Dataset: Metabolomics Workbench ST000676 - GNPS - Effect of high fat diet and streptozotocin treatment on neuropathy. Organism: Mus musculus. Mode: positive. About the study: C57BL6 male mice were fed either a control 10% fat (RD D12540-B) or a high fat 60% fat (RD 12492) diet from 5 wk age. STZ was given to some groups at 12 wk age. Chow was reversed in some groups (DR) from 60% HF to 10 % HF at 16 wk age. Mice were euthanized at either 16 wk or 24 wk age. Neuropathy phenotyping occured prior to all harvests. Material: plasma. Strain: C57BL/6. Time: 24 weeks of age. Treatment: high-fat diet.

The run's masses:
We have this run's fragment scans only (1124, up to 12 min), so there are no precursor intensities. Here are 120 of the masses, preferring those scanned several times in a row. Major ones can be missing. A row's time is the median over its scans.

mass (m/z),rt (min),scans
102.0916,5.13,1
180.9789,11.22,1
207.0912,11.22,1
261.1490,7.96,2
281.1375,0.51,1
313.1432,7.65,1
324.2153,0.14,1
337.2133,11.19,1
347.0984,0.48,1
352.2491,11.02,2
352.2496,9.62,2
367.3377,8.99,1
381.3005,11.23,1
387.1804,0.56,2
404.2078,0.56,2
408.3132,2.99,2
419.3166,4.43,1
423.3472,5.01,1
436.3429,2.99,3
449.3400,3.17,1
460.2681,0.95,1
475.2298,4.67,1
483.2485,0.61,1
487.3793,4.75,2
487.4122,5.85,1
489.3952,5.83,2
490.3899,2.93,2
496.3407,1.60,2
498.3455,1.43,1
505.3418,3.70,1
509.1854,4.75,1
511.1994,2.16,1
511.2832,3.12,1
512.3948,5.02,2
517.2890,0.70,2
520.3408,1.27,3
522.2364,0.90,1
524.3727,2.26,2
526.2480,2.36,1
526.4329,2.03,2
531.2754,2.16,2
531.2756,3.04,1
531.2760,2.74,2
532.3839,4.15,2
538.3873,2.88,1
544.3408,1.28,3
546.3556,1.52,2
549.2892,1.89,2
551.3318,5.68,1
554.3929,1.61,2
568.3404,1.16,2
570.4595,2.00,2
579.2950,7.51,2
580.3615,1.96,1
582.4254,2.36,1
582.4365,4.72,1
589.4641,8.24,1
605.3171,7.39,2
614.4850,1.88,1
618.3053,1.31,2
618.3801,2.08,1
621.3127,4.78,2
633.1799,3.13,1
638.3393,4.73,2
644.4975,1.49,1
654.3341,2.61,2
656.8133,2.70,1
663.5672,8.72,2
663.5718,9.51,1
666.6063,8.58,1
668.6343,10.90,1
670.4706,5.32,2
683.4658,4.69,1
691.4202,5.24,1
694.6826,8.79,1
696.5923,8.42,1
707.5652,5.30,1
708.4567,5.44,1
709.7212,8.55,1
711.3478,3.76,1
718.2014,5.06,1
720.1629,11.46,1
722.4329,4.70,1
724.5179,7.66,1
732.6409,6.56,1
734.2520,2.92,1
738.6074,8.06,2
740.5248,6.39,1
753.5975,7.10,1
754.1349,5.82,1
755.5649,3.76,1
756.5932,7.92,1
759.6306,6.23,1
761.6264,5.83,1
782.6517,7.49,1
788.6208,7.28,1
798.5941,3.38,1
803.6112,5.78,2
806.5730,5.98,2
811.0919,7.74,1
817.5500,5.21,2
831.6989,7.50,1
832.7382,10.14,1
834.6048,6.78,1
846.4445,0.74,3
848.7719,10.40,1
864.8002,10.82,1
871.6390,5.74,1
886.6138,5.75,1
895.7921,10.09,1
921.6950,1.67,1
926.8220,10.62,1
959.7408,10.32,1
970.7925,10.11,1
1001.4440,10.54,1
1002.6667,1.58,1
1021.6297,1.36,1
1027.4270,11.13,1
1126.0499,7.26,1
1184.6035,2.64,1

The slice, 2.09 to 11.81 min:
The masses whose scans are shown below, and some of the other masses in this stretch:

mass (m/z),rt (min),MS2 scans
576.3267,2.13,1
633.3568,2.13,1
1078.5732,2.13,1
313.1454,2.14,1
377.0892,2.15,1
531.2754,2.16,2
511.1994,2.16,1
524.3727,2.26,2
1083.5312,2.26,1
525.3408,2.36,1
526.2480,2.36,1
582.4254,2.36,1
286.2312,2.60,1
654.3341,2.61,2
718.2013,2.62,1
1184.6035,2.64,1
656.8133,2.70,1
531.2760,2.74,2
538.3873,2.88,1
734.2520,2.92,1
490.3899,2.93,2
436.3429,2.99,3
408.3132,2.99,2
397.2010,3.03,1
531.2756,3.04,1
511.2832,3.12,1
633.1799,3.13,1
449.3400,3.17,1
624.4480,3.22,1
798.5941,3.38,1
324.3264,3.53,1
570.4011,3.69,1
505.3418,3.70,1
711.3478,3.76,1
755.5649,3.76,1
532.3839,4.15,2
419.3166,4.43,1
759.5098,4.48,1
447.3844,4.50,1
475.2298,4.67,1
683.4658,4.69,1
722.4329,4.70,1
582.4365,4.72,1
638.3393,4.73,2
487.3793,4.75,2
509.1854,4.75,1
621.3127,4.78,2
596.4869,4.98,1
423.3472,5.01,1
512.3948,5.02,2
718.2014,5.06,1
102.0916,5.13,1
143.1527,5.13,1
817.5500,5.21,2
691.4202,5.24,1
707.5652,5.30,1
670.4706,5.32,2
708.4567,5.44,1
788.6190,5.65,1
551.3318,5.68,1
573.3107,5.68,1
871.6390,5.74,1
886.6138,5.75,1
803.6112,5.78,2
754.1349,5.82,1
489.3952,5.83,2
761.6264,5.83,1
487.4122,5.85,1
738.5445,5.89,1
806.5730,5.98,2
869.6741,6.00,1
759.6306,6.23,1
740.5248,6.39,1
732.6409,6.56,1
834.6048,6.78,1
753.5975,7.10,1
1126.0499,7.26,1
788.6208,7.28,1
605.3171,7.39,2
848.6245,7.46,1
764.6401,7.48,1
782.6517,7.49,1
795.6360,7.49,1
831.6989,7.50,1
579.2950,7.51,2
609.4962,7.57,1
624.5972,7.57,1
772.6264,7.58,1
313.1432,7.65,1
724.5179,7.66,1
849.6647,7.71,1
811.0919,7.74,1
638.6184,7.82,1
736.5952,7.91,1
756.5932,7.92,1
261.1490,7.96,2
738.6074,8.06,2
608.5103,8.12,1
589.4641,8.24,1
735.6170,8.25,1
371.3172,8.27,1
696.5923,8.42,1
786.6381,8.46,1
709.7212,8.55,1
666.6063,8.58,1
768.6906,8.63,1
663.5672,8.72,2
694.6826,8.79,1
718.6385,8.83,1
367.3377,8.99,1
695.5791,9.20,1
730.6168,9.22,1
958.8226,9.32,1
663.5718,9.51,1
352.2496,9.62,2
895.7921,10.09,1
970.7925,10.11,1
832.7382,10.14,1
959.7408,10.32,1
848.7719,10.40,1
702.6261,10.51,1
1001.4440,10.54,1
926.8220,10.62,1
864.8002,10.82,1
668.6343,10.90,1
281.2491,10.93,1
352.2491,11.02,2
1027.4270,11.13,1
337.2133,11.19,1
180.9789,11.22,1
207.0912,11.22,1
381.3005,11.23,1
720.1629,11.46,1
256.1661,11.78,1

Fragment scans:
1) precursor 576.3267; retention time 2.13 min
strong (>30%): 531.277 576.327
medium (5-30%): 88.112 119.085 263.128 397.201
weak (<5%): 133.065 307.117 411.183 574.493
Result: Low-mass fragments fit 119.085 C9H11+, 88.112 C5H14N+.

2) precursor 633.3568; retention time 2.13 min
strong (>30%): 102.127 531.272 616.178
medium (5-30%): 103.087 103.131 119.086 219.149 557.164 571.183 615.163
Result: Low-mass fragments fit 119.086 C9H11+, 103.087 C4H11N2O+, 102.127 C6H16N+.

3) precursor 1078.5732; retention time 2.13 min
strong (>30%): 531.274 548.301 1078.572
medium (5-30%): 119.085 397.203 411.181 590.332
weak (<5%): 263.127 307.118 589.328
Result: Best ion formula, uncertain: C66H80NO12+. Another ion of the same compound would help confirm this. Much of the strong signal is not assigned to this ion.

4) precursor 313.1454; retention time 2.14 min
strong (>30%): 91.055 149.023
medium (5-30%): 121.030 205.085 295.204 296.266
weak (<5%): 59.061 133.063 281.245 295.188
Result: [M+H]+ of C19H20O4; a weak lead is Benzyl butyl phthalate, CCCCOC(=O)c1ccccc1C(=O)OCc1ccccc1 or something close to it. A better scan would help confirm this.
Peak assignments: 91.055 C7H7+ | 149.023 C8H5O3+ (C11H16O lost) | 205.085 C12H13O3+ (C7H8O lost)

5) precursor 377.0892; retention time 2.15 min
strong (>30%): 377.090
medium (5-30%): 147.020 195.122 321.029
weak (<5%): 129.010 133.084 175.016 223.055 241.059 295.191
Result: Reads as iron adduct ion (FeC17H23NO5+). A better scan would help confirm this.

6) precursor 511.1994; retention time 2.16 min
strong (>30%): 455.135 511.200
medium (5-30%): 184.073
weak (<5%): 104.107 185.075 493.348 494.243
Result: C23H38NaO7P2+; most likely C23H38O7P2 as [M+Na]+. No structure assigned. Another ion of the same compound would help confirm this.
Peak assignments: 455.135 C19H30NaO7P2+ (C4H8 lost) | 511.200 C23H38NaO7P2+ precursor

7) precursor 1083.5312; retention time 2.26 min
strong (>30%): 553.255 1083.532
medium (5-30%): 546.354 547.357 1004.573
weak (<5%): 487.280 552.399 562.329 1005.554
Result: Best ion formula, uncertain: C66H76NaO12+. Another ion of the same compound would help confirm this. Much of the strong signal is not assigned to this ion.

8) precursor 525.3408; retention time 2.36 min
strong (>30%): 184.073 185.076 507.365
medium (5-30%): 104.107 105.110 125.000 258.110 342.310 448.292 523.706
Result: Low-mass fragments fit 104.107 C5H14NO+. Often a marker: 104.107 (choline); isomers are possible.

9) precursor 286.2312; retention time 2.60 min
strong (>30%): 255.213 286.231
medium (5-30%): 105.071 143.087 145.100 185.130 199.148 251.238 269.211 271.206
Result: No annotation.

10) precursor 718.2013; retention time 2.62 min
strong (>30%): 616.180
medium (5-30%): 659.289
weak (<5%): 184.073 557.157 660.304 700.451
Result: Candidate ion formulas, none certain: C33H36NO17+ 0.22.

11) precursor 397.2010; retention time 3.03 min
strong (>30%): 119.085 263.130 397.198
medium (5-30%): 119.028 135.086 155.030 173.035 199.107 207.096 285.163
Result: Composition C24H29O5+; not identified further. A better scan would help confirm this.

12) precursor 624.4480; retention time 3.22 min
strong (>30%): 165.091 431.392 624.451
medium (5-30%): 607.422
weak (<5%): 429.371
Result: C35H62NO8+; most likely C35H58O8 as [M+NH4]+. No structure assigned.

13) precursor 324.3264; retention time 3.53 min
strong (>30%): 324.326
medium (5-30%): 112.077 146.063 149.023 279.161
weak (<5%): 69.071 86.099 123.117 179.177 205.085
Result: Low-mass fragments fit 123.117 C9H15+, 69.071 C5H9+.

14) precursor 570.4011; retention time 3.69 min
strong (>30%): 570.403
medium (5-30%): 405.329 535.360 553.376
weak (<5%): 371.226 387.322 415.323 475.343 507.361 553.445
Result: Neutral losses: NH3 to 553.376, H2O + NH3 to 535.360.

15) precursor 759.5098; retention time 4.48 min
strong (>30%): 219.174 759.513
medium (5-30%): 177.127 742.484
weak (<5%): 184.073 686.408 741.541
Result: Candidate ion formulas, none certain: C41H72N2NaO9+ 0.28; C38H71N4O11+ 0.15. Neutral losses: NH3 to 742.484.

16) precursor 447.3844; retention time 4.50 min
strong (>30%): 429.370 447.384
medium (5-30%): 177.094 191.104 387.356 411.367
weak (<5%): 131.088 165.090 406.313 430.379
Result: Candidate ion formulas, none certain: C29H51O3+ 0.57. The first would be C29H50O3 as [M+H]+. Assuming C29H51O3+: peaks explained: 429.370 C29H49O2+, 165.090 C10H13O2+.

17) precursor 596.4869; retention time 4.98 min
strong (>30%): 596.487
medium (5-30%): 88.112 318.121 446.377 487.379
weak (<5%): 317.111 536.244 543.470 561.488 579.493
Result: Low-mass fragments fit 88.112 C5H14N+.

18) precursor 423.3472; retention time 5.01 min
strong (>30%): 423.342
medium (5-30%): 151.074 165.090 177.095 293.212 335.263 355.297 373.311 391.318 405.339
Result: Candidate ion formulas, none certain: C26H47O4+ 0.95. Assuming C26H47O4+: assigned product ions: 405.339 C26H45O3+, 391.318 C25H43O3+, 373.311 C25H41O2+, 355.297 C25H39O+, 293.212 C18H29O3+, 165.090 C10H13O2+. Neutral losses: CH4O to 391.318.

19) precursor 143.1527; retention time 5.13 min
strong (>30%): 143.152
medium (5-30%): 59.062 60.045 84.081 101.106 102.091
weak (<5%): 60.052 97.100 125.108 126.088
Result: Neutral losses: C3H6 to 101.106. Low-mass fragments fit 97.100 C7H13+, 84.081 C5H10N+. Often a marker: 84.081 (lysine or pipecolate immonium); isomers are possible.

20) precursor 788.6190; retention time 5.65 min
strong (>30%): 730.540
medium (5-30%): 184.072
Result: Tentatively the lipid PC 36:1 (C44H86NO8P, [M+H]+).
Peak assignments: 730.540 C40H77NO8P+ (C4H10 lost)

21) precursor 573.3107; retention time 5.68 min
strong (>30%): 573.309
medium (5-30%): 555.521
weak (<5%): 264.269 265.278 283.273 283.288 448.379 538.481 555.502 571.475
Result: Best ion formula, uncertain: C34H47NaO4P+. Another ion of the same compound would help confirm this.

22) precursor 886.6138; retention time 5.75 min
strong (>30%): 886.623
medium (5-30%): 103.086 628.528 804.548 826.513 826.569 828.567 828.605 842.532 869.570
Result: Low-mass fragments fit 103.086 C4H11N2O+.

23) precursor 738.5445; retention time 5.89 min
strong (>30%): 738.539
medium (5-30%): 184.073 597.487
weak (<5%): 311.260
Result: C42H77NO7P+; most likely C42H76NO7P as [M+H]+. No structure assigned.
Peak assignments: 184.073 C5H15NO4P+ | 738.539 C42H77NO7P+ precursor

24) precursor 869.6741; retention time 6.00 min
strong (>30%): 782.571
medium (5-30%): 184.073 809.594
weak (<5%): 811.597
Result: Best ion formula, uncertain: C49H94N2O8P+.
Peak assignments: 184.073 C5H15NO4P+ | 782.571 C44H81NO8P+ (C5H13N lost) | 809.594 C46H84NO8P+•

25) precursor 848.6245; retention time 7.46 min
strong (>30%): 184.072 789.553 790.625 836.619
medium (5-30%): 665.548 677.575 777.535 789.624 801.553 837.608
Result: Best ion formula, uncertain: C49H87NO8P+.
Peak assignments: 184.072 C5H15NO4P+ | 777.535 C44H76NO8P+•

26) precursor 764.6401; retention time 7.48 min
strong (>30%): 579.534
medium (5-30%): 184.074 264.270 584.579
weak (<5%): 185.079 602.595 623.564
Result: Tentatively the lipid HexCer 40:2;O2 (C46H87NO8, [M+H-H2O]+). Another ion of the same compound would help confirm this.
Peak assignments: 264.270 C18H34N+ | 579.534 C37H71O4+ (C9H15NO3 lost) | 584.579 C40H74NO+ (C6H12O6 lost) | 623.564 C39H75O5+ (C7H11NO2 lost)

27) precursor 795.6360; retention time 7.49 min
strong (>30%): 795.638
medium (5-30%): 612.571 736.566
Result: C44H89N2NaO6P+; most likely C44H89N2O6P as [M+Na]+. No structure assigned. Class: Sphingolipids.
Peak assignments: 736.566 C41H80NNaO6P+ (C3H9N lost) | 795.638 C44H89N2NaO6P+ precursor

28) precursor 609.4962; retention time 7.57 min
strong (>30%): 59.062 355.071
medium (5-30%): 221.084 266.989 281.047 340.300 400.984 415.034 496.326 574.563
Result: Likely siloxane background ion.

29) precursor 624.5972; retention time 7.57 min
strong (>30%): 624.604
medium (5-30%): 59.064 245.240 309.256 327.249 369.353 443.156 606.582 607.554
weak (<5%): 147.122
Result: Neutral losses: H2O to 606.582.

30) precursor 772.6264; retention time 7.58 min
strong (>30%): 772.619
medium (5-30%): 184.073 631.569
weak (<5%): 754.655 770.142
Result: Best ion formula, uncertain: C44H87NO7P+.
Peak assignments: 184.073 C5H15NO4P+ | 631.569 C41H75O4+ | 772.619 C44H87NO7P+ precursor

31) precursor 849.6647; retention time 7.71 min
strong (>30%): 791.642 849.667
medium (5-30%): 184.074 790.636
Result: Best ion formula, uncertain: C50H91NO7P+. The selected precursor is its M+1 isotope peak.

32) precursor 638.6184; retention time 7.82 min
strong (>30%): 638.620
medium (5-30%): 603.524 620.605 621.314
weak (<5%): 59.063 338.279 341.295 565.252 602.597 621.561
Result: Neutral losses: H2O to 620.605, 2 H2O to 602.597.

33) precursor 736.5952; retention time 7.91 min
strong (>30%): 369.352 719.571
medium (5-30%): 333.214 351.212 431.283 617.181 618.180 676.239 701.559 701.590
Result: Best ion formula, uncertain: C47H78NO5+. A better scan would help confirm this.

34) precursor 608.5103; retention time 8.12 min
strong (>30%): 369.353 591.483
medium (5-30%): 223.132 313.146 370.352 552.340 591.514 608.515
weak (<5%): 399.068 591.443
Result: Best ion formula, uncertain: C40H66NO3+. Another ion of the same compound would help confirm this.
Peak assignments: 223.132 C13H19O3+ | 369.353 C27H45+

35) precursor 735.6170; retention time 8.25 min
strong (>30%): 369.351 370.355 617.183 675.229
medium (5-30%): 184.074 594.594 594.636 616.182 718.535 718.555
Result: Best ion formula, uncertain: C41H85NO7P+. The selected precursor is its M+1 isotope peak.

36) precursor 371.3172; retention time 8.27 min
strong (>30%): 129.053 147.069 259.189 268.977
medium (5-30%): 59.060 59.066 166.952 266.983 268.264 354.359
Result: Best ion formula, uncertain: C22H43O4+. The call may need more than this one scan.

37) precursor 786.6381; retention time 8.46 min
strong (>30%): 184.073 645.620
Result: Best ion formula, uncertain: C45H89NO7P+. A better scan would help confirm this.
Peak assignments: 184.073 C5H15NO4P+ | 645.620 C43H81O3+ (C2H8NO4P lost)

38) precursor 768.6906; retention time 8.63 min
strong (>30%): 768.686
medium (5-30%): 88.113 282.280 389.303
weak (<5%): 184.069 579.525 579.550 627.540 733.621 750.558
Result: Low-mass fragments fit 88.113 C5H14N+.

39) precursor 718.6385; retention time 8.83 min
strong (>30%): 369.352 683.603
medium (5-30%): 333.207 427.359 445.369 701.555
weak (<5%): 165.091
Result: Best ion formula, uncertain: C45H84NO5+.
Peak assignments: 333.207 C20H29O4+ | 369.352 C27H45+ | 445.369 C29H49O3+

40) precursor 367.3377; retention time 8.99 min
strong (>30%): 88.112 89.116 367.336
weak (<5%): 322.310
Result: Best ion formula, uncertain: C27H43+. Possibly formed in the source. Much of the strong signal is not assigned to this ion.

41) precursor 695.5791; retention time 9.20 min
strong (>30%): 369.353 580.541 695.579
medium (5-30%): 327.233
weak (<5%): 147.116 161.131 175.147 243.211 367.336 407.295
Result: Candidate ion formulas, none certain: C42H79O7+ 0.18.

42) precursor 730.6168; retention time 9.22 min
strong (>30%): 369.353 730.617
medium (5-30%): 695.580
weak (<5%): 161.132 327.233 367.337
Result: Probably CE 22:6;O, C49H76O3, as [M+NH4]+.
Peak assignments: 327.233 C22H31O2+ | 367.337 C27H43+ | 369.353 C27H45+ | 695.580 C49H75O2+ (H2O + NH3 lost) | 730.617 C49H80NO3+ precursor

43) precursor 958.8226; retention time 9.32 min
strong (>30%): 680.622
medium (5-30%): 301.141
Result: Best ion formula, uncertain: C56H113NO8P+.
Peak assignments: 301.141 C11H26O7P+

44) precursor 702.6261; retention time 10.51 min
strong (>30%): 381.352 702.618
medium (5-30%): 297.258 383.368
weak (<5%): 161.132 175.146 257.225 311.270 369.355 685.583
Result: [M+NH4]+ of C48H76O2; probably SE 28:2/20:4, CCC=CCC=CCC=CCC=CCCCCCCC(=O)OC1CCC2(C)C(=CCC3C2CCC2(C)C(C(C)C=CC(C)C(C)C)CCC32)C1 or a near isomer. Class: Steroids and steroid derivatives.
Peak assignments: 297.258 C22H33+ | 381.352 C28H45+ | 383.368 C28H47+ | 702.618 C48H80NO2+ precursor

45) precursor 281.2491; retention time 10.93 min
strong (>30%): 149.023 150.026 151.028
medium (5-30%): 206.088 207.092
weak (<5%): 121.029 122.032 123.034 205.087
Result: Best ion formula, uncertain: C18H33O2+. The call may need more than this one scan. Much of the strong signal is not assigned to this ion.

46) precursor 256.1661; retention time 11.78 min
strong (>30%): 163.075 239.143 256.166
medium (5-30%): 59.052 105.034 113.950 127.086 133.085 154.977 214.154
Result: Neutral losses: C2H2O to 214.154.

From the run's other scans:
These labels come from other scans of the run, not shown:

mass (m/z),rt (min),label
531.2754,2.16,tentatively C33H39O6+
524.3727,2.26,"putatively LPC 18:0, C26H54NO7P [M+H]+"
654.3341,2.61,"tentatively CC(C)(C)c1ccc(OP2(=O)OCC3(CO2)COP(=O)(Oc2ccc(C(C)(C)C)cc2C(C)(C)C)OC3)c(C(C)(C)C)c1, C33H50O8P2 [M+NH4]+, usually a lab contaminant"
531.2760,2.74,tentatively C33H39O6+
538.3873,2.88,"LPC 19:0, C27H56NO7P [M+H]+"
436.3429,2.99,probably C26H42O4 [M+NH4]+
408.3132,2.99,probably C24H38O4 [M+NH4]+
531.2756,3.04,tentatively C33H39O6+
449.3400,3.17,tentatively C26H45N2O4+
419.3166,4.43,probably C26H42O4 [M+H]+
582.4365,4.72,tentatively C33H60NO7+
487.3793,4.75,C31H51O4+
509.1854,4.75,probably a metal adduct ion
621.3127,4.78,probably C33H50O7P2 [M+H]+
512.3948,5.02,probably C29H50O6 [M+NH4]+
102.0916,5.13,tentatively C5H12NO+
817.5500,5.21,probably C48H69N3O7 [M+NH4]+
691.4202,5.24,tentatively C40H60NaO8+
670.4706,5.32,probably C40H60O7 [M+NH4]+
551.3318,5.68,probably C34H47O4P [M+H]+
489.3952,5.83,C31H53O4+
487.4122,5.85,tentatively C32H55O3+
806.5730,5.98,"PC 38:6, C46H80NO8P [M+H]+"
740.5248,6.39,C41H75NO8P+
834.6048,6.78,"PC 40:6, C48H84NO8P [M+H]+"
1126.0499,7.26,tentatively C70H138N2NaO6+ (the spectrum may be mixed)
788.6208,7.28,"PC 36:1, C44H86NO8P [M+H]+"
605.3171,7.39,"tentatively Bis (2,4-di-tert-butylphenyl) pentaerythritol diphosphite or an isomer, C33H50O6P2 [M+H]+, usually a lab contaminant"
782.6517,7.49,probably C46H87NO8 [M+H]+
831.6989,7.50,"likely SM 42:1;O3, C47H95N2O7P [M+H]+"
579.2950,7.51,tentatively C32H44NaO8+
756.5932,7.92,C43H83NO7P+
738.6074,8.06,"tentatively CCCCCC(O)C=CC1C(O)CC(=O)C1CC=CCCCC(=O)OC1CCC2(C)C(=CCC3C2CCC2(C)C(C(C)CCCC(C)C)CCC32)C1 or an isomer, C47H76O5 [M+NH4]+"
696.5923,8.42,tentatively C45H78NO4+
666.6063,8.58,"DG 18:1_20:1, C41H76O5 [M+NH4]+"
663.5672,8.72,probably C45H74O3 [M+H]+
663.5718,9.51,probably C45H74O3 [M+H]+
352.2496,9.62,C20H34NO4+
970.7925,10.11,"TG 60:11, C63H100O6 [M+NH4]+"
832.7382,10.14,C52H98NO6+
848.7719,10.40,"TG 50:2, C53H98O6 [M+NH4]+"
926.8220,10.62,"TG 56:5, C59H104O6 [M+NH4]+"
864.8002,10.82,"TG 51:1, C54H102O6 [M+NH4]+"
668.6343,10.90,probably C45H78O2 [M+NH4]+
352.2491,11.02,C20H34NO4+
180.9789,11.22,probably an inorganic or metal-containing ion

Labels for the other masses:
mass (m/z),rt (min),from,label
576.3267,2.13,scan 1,unlabelled
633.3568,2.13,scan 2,unlabelled
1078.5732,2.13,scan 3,tentatively C66H80NO12+ (the spectrum may be mixed)
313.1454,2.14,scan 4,"tentatively Benzyl butyl phthalate or an isomer, C19H20O4 [M+H]+, usually a lab contaminant"
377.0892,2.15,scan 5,probably an iron adduct ion
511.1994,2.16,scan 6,probably C23H38O7P2 [M+Na]+
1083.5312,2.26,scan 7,tentatively C66H76NaO12+ (the spectrum may be mixed)
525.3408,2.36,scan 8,unlabelled
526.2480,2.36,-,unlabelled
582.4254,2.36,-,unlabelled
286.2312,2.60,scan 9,unlabelled
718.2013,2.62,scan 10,unlabelled
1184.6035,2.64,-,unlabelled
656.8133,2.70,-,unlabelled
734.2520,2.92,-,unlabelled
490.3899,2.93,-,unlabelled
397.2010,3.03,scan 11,probably C24H29O5+
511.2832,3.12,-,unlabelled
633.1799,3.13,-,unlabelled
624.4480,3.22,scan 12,probably C35H58O8 [M+NH4]+
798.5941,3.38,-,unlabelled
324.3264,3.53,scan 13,unlabelled
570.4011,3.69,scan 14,unlabelled
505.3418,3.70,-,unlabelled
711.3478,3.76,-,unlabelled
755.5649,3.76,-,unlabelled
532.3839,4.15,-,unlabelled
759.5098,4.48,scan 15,unlabelled
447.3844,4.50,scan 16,unlabelled
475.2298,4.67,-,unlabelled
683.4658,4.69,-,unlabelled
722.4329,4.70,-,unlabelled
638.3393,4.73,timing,probably [M+NH4]+ of the molecule that gives 621.3127 (C33H50O7P2)
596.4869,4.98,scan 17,unlabelled
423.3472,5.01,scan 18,unlabelled
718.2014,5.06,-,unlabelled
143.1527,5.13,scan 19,unlabelled
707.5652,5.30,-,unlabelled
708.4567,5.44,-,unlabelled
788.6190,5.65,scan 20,"tentatively PC 36:1, C44H86NO8P [M+H]+"
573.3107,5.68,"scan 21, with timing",probably [M+Na]+ of the molecule that gives 551.3318 (C34H47O4P)
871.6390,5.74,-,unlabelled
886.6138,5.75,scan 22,unlabelled
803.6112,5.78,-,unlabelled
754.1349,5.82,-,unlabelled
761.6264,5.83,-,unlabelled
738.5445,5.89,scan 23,probably C42H76NO7P [M+H]+
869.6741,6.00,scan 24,tentatively C49H94N2O8P+
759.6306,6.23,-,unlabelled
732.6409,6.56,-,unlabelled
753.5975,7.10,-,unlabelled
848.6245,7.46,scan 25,tentatively C49H87NO8P+
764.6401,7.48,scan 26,"tentatively HexCer 40:2;O2, C46H87NO8 [M+H-H2O]+"
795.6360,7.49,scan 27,probably C44H89N2O6P [M+Na]+
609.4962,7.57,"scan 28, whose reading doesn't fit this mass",unlabelled
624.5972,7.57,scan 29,unlabelled
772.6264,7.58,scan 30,tentatively C44H87NO7P+
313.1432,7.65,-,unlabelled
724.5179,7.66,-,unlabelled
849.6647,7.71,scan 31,perhaps an isotope peak of C50H91NO7P+
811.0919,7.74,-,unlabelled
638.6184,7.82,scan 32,unlabelled
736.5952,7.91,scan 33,tentatively C47H78NO5+
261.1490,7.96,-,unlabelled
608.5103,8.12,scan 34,tentatively C40H66NO3+
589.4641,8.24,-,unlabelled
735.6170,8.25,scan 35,perhaps an isotope peak of C41H85NO7P+
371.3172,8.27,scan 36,tentatively C22H43O4+
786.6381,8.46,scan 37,tentatively C45H89NO7P+
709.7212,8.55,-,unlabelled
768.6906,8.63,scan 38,unlabelled
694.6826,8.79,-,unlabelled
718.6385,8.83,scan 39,tentatively C45H84NO5+
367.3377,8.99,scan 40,tentatively C27H43+ (the spectrum may be mixed)
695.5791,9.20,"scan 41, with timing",probably [M+H-H2O]+ of the molecule that gives 730.6168 (likely CE 22:6;O)
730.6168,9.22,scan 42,"likely CE 22:6;O, C49H76O3 [M+NH4]+"
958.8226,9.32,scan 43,tentatively C56H113NO8P+
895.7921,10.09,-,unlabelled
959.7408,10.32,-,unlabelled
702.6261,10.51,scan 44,"likely SE 28:2/20:4 or an isomer, C48H76O2 [M+NH4]+"
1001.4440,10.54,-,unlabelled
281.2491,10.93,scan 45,tentatively C18H33O2+ (the spectrum may be mixed)
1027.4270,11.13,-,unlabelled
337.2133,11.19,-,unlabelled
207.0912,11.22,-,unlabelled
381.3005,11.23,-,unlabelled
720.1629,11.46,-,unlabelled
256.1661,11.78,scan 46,unlabelled

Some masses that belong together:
- At 4.78 min, 2 masses probably come from one molecule, C33H50O7P2: 621.3127 [M+H]+ and 638.3393 [M+NH4]+.
- At 5.68 min, 2 masses probably come from one molecule, C34H47O4P: 551.3318 [M+H]+ and 573.3107 [M+Na]+.
- At 9.22 min, 2 masses probably come from one molecule, likely CE 22:6;O (C49H76O3): 730.6168 [M+NH4]+ and 695.5791 [M+H-H2O]+.